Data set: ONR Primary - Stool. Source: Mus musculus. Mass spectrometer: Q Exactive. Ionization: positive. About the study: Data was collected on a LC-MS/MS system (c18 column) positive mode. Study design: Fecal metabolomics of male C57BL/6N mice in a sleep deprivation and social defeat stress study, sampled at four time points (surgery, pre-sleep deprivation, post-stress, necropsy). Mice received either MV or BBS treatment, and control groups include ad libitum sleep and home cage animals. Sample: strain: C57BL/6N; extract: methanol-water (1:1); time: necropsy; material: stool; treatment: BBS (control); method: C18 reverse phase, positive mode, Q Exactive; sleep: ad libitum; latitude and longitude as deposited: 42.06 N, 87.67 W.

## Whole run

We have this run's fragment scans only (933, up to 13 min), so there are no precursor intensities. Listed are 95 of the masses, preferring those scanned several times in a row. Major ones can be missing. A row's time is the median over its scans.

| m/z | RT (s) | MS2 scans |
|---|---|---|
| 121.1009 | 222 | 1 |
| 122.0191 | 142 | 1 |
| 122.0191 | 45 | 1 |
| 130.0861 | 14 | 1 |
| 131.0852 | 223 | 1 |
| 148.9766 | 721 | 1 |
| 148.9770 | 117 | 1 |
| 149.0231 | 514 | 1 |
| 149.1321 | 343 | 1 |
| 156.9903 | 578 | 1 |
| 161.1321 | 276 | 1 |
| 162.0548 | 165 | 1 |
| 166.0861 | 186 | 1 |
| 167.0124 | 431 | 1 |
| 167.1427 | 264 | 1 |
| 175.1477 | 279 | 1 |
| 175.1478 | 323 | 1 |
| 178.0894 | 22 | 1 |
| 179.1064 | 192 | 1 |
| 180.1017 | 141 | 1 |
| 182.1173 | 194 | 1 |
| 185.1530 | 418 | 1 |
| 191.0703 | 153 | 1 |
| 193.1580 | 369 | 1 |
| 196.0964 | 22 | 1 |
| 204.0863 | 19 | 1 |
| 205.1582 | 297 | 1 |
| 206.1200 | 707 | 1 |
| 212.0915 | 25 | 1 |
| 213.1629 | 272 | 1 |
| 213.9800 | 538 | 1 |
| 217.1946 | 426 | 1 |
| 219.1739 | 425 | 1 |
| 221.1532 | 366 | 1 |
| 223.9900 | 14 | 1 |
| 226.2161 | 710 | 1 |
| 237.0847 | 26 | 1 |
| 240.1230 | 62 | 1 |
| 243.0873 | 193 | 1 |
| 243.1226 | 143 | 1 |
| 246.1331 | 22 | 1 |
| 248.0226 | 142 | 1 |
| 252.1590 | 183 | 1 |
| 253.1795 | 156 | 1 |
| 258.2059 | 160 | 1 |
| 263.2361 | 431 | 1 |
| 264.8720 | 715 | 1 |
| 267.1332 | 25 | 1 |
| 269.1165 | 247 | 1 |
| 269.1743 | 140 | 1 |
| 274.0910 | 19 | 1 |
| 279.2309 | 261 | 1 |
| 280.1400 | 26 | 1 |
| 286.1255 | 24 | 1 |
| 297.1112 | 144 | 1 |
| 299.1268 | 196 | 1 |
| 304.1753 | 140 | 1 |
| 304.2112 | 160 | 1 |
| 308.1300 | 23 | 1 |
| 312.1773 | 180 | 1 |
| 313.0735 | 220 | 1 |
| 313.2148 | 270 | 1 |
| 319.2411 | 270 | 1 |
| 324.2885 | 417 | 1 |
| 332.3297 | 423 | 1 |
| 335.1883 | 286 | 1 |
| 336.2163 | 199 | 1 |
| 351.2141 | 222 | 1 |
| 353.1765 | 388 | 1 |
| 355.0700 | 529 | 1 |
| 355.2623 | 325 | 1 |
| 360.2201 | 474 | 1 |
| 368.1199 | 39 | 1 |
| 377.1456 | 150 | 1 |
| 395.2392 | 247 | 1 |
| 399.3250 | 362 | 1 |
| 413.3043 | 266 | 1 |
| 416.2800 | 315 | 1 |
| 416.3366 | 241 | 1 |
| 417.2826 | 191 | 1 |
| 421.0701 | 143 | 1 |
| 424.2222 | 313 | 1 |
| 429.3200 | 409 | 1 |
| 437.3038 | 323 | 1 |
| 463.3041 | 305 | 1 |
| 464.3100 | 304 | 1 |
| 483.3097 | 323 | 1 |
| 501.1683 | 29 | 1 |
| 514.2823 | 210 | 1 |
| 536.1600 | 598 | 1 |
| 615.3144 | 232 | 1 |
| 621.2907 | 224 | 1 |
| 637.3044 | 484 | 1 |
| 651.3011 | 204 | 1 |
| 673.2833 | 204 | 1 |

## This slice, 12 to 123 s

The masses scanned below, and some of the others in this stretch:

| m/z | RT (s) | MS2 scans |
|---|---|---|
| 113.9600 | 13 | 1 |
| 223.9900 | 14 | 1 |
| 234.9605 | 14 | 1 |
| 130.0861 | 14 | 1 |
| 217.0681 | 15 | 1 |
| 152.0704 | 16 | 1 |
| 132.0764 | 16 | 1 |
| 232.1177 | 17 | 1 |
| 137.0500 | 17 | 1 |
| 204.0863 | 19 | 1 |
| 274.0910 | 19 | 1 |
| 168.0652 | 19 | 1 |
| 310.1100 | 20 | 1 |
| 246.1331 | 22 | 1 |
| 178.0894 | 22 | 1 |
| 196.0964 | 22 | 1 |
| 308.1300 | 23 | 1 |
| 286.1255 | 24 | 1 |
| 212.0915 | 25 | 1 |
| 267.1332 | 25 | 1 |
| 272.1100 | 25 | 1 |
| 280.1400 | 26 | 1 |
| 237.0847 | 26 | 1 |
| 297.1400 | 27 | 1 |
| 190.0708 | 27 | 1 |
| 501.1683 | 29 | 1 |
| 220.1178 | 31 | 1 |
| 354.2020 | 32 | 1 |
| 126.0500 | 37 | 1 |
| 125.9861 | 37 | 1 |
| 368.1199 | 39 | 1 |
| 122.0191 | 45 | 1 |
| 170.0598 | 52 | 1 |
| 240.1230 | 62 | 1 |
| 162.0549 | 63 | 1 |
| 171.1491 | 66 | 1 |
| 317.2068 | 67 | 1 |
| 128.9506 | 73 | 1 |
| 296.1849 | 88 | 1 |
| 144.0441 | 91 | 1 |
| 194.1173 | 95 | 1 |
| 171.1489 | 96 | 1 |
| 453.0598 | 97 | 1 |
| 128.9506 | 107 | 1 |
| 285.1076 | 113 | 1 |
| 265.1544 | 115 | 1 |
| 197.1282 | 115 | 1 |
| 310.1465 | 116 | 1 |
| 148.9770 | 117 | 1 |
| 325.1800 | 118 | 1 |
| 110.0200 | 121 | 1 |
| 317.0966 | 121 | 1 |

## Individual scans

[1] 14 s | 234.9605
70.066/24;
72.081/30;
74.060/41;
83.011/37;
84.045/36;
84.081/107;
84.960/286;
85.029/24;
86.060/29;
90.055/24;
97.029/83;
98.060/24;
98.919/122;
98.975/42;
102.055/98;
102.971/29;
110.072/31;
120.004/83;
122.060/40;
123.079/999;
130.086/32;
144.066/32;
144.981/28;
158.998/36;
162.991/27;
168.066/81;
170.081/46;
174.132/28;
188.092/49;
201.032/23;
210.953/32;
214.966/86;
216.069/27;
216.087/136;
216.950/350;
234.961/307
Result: Reads as inorganic or metal-containing ion. A better scan would help confirm this. Estimated probability 0.78.

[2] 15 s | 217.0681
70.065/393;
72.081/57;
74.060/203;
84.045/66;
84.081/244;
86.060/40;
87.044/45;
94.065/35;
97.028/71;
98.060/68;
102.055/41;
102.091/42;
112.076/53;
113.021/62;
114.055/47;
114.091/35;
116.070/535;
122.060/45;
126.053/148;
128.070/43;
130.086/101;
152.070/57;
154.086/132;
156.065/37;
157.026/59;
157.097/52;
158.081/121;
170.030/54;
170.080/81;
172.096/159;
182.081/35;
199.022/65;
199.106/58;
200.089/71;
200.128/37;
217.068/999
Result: By mass alone: 114.055 C5H8NO2+, 112.076 C6H10NO+, 98.060 C5H8NO+, 94.065 C6H8N+, 87.044 C4H7O2+, 86.060 C4H8NO+, 84.045 C4H6NO+, 74.060 C3H8NO+, 70.065 C4H8N+. Commonly read as 70.065 (proline immonium), though other structures fit.

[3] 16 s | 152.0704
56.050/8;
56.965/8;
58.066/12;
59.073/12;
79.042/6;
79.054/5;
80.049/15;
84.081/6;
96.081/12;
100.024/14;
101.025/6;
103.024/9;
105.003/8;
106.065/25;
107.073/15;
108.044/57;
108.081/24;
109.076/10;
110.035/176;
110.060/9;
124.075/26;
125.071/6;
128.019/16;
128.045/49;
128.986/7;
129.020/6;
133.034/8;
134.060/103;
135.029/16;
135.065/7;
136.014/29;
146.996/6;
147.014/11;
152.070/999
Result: Ion formula probably C8H10NO2+.

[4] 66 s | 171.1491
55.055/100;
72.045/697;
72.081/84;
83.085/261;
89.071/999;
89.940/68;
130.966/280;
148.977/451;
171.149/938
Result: [M+H]+ of C9H18N2O; best candidate, uncertain: 3-Cyclohexyl-1,1-dimethylurea, CN(C)C(=O)NC1CCCCC1. Estimated probability 0.58.
Peak formulas, by exact mass: 171.149 precursor; 89.071 C3H9N2O+ (loss of C6H10); 83.085 C6H11+ (loss of C3H8N2O); 72.081 C4H10N+ (loss of C5H9NO); 72.045 C3H6NO+ (loss of C6H13N); 55.055 C4H7+
Chance of each structure for C9H18N2O [M+H]+: 3-Cyclohexyl-1,1-dimethylurea, CN(C)C(=O)NC1CCCCC1 (58%); something else (42%)

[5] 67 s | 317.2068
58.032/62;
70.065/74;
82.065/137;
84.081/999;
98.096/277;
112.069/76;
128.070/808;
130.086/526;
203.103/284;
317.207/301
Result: Ion C15H29N2O5+, likely [M+H]+ of C15H28N2O5; structure open. Estimated probability 0.88. Likely class: Carboxylic acids and derivatives.
Peak formulas, by exact mass: 317.207 precursor; 203.103 C8H15N2O4+; 130.086 C6H12NO2+; 128.070 C6H10NO2+; 98.096 C6H12N+; 84.081 C5H10N+; 82.065 C5H8N+; 70.065 C4H8N+

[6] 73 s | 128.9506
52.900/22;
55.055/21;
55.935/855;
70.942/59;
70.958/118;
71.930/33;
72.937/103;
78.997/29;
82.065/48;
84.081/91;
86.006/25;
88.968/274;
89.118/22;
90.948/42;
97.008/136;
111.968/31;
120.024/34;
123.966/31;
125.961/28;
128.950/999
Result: Reads as inorganic or metal-containing ion. Estimated probability 0.80.

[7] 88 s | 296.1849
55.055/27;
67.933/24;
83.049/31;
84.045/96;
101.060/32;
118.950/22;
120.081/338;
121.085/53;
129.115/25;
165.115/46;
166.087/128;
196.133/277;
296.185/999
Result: Ion C16H26NO4+, likely [M+H]+ of C16H25NO4; structure open. A better scan would help confirm this. Estimated probability 0.73.
Peak formulas, by exact mass: 296.185 precursor; 196.133 C11H18NO2+; 166.087 C9H12NO2+; 165.115 C10H15NO+•; 120.081 C8H10N+; 101.060 C5H9O2+; 84.045 C4H6NO+; 83.049 C5H7O+; 55.055 C4H7+

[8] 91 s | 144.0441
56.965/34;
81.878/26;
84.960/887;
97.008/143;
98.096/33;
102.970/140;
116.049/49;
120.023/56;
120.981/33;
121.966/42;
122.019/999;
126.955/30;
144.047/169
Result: Ion formula probably C9H6NO+. A better scan would help confirm this. Some main peaks are unassigned, so the spectrum may be mixed.

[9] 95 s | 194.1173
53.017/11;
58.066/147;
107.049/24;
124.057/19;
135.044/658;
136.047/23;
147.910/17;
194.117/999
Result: Tentatively (4-carboxyphenyl)methyl-trimethylazanium, C[N+](C)(C)Cc1ccc(C(=O)O)cc1 or a related isomer (C11H16NO2, [M]+). Estimated probability 0.52.
Peak formulas, by exact mass: 194.117 precursor; 135.044 C8H7O2+ (loss of C3H9N); 58.066 C3H8N+
Chance of each structure for C11H16NO2 [M]+: (4-carboxyphenyl)methyl-trimethylazanium, C[N+](C)(C)Cc1ccc(C(=O)O)cc1 (50%); (3-carboxyphenyl)methyl-trimethylazanium, C[N+](C)(C)Cc1cccc(C(=O)O)c1 (6%); something else (44%)

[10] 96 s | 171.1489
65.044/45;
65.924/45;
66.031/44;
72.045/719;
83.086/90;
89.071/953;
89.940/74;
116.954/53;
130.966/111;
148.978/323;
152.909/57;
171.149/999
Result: [M+H]+ of C9H18N2O; best candidate, uncertain: 3-Cyclohexyl-1,1-dimethylurea, CN(C)C(=O)NC1CCCCC1. A better scan would help confirm this. Estimated probability 0.51.
Peak formulas, by exact mass: 171.149 precursor; 89.071 C3H9N2O+ (loss of C6H10); 83.086 C6H11+ (loss of C3H8N2O); 72.045 C3H6NO+ (loss of C6H13N)
Chance of each structure for C9H18N2O [M+H]+: 3-Cyclohexyl-1,1-dimethylurea, CN(C)C(=O)NC1CCCCC1 (51%); something else (49%)

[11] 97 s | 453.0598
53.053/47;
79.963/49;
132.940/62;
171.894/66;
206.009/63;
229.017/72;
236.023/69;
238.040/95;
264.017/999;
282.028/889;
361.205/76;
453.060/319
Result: Tentative formulas, best first: C18H17N2O10S+, score 0.17; C15H21N2O10S2+, score 0.15.

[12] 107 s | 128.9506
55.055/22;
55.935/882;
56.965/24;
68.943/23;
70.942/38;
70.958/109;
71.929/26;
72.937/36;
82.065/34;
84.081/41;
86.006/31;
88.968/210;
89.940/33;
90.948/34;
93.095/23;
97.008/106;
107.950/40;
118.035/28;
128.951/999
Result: Reads as inorganic or metal-containing ion. Estimated probability 0.80.

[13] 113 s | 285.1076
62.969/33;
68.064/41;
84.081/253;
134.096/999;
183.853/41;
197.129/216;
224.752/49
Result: Tentative formulas, best first: C12H17N2O6+, score 0.77. The first would be C12H16N2O6 as [M+H]+. If C12H17N2O6+: fragments: 197.129 C10H17N2O2+, 134.096 C9H12N+, 84.081 C5H10N+.

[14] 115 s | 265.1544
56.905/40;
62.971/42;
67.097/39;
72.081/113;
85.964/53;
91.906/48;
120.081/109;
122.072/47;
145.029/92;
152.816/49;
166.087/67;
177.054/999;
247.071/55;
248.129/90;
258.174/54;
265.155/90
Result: [M+H]+ of C14H20N2O3, probably Feruloylputrescine, COc1cc(C=CC(=O)NCCCCN)ccc1O. Estimated probability 0.89. Likely class: Cinnamic acids and derivatives.
Peak formulas, by exact mass: 265.155 precursor; 248.129 C14H18NO3+ (loss of NH3); 177.054 C10H9O3+ feruloyl acylium; 166.087 C9H12NO2+ (loss of C5H9NO); 145.029 C9H5O2+; 120.081 C8H10N+; 72.081 C4H10N+ (piece *CCCCN)
Chance of each structure for C14H20N2O3 [M+H]+: Feruloylputrescine, COc1cc(C=CC(=O)NCCCCN)ccc1O (89%); something else (11%)

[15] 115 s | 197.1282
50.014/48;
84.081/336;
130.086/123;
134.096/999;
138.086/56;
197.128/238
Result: [M+H]+ of C10H16N2O2, probably alpha-Amino-1H-pyrrole-1-hexanoic acid, NC(CCCCn1cccc1)C(=O)O. Estimated probability 0.72. Likely class: Carboxylic acids and derivatives.
Peak formulas, by exact mass: 197.128 precursor; 134.096 C9H12N+ (loss of CH5NO2); 130.086 C6H12NO2+ (piece *CCCCC(N)C(=O)O); 84.081 C5H10N+
Chance of each structure for C10H16N2O2 [M+H]+: alpha-Amino-1H-pyrrole-1-hexanoic acid, NC(CCCCn1cccc1)C(=O)O (72%); something else (28%)

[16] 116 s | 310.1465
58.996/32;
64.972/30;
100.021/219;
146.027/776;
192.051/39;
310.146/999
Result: Ion C16H24NO3S+, likely [M+H]+ of C16H23NO3S; structure open. Estimated probability 0.75.
Peak formulas, by exact mass: 310.146 precursor; 146.027 C5H8NO2S+; 100.021 C4H6NS+; 58.996 C2H3S+
Chance of each structure for C16H23NO3S [M+H]+: CCC(C)(C)c1ccc(OCC2NC(C(=O)O)CS2)cc1 (9%); Cc1ccc(C(C)(C)C)c(OCC2NC(C(=O)O)CS2)c1 (5%); something else (86%)

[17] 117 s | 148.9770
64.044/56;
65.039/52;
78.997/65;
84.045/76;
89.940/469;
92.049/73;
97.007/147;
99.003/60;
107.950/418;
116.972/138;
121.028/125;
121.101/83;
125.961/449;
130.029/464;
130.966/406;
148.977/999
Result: Reads as inorganic or metal-containing ion. Estimated probability 0.80.

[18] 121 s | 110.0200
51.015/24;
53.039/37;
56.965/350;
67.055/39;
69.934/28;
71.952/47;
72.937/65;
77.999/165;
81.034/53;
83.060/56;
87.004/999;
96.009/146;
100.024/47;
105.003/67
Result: Reads as inorganic or metal-containing ion. A better scan would help confirm this. Estimated probability 0.90.

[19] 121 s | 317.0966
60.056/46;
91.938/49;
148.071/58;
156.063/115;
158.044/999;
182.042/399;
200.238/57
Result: Ion C11H14N6NaO4+, likely [M+Na]+ of C11H14N6O4; structure open. Estimated probability 0.82.
Peak formulas, by exact mass: 182.042 C6H9NNaO4+; 158.044 C5H5N5Na+; 156.063 C5H11NNaO3+; 148.071 C4H10N3O3+

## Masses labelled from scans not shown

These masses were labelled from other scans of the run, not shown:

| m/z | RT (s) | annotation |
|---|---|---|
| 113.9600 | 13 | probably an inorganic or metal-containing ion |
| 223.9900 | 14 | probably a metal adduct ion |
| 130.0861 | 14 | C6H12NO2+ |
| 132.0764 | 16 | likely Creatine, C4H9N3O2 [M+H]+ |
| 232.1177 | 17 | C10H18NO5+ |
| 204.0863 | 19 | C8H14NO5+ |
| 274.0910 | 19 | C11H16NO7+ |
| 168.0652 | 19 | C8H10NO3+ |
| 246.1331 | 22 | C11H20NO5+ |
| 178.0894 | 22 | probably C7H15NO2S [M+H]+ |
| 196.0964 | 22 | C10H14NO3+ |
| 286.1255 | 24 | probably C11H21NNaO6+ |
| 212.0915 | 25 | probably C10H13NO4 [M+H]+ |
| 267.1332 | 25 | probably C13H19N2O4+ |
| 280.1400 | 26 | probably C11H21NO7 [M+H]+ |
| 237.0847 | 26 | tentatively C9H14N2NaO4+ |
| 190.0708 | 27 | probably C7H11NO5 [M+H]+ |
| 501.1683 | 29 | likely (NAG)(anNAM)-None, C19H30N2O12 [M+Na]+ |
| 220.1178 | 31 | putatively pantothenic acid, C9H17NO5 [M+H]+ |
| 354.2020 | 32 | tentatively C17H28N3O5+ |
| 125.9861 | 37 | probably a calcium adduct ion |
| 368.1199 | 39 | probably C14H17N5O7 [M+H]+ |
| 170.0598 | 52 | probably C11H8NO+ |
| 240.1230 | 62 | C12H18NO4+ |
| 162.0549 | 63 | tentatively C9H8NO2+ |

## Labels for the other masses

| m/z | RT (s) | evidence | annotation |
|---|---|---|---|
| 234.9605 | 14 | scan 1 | probably an inorganic or metal-containing ion |
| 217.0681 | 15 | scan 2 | no label |
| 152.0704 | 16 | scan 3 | tentatively C8H10NO2+ |
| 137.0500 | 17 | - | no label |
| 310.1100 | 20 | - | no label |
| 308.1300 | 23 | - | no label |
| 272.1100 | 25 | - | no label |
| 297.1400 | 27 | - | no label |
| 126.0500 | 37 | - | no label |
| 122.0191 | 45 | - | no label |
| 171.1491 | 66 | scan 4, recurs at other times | tentatively 3-Cyclohexyl-1,1-dimethylurea, C9H18N2O [M+H]+ (perhaps background, or a peak's tail) |
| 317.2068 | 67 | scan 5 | probably C15H28N2O5 [M+H]+ |
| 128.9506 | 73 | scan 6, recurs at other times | probably an inorganic or metal-containing ion (perhaps background, or a peak's tail) |
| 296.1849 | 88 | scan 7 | probably C16H25NO4 [M+H]+ |
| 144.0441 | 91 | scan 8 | tentatively C9H6NO+ (the spectrum may be mixed) |
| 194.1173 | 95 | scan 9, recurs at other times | tentatively (4-carboxyphenyl)methyl-trimethylazanium or an isomer, C11H16NO2 [M]+, usually a lab contaminant (perhaps background, or a peak's tail) |
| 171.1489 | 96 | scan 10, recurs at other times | tentatively 3-Cyclohexyl-1,1-dimethylurea, C9H18N2O [M+H]+ (perhaps background, or a peak's tail) |
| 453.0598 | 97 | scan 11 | no label |
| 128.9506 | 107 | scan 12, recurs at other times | probably an inorganic or metal-containing ion (perhaps background, or a peak's tail) |
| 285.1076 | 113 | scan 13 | no label |
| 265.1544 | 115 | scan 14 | likely Feruloylputrescine, C14H20N2O3 [M+H]+ |
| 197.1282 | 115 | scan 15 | likely alpha-Amino-1H-pyrrole-1-hexanoic acid, C10H16N2O2 [M+H]+ |
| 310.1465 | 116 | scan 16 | probably C16H23NO3S [M+H]+ |
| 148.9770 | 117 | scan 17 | probably an inorganic or metal-containing ion |
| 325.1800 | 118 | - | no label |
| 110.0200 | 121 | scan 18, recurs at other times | probably an inorganic or metal-containing ion (perhaps background, or a peak's tail) |
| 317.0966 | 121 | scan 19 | probably C11H14N6O4 [M+Na]+ |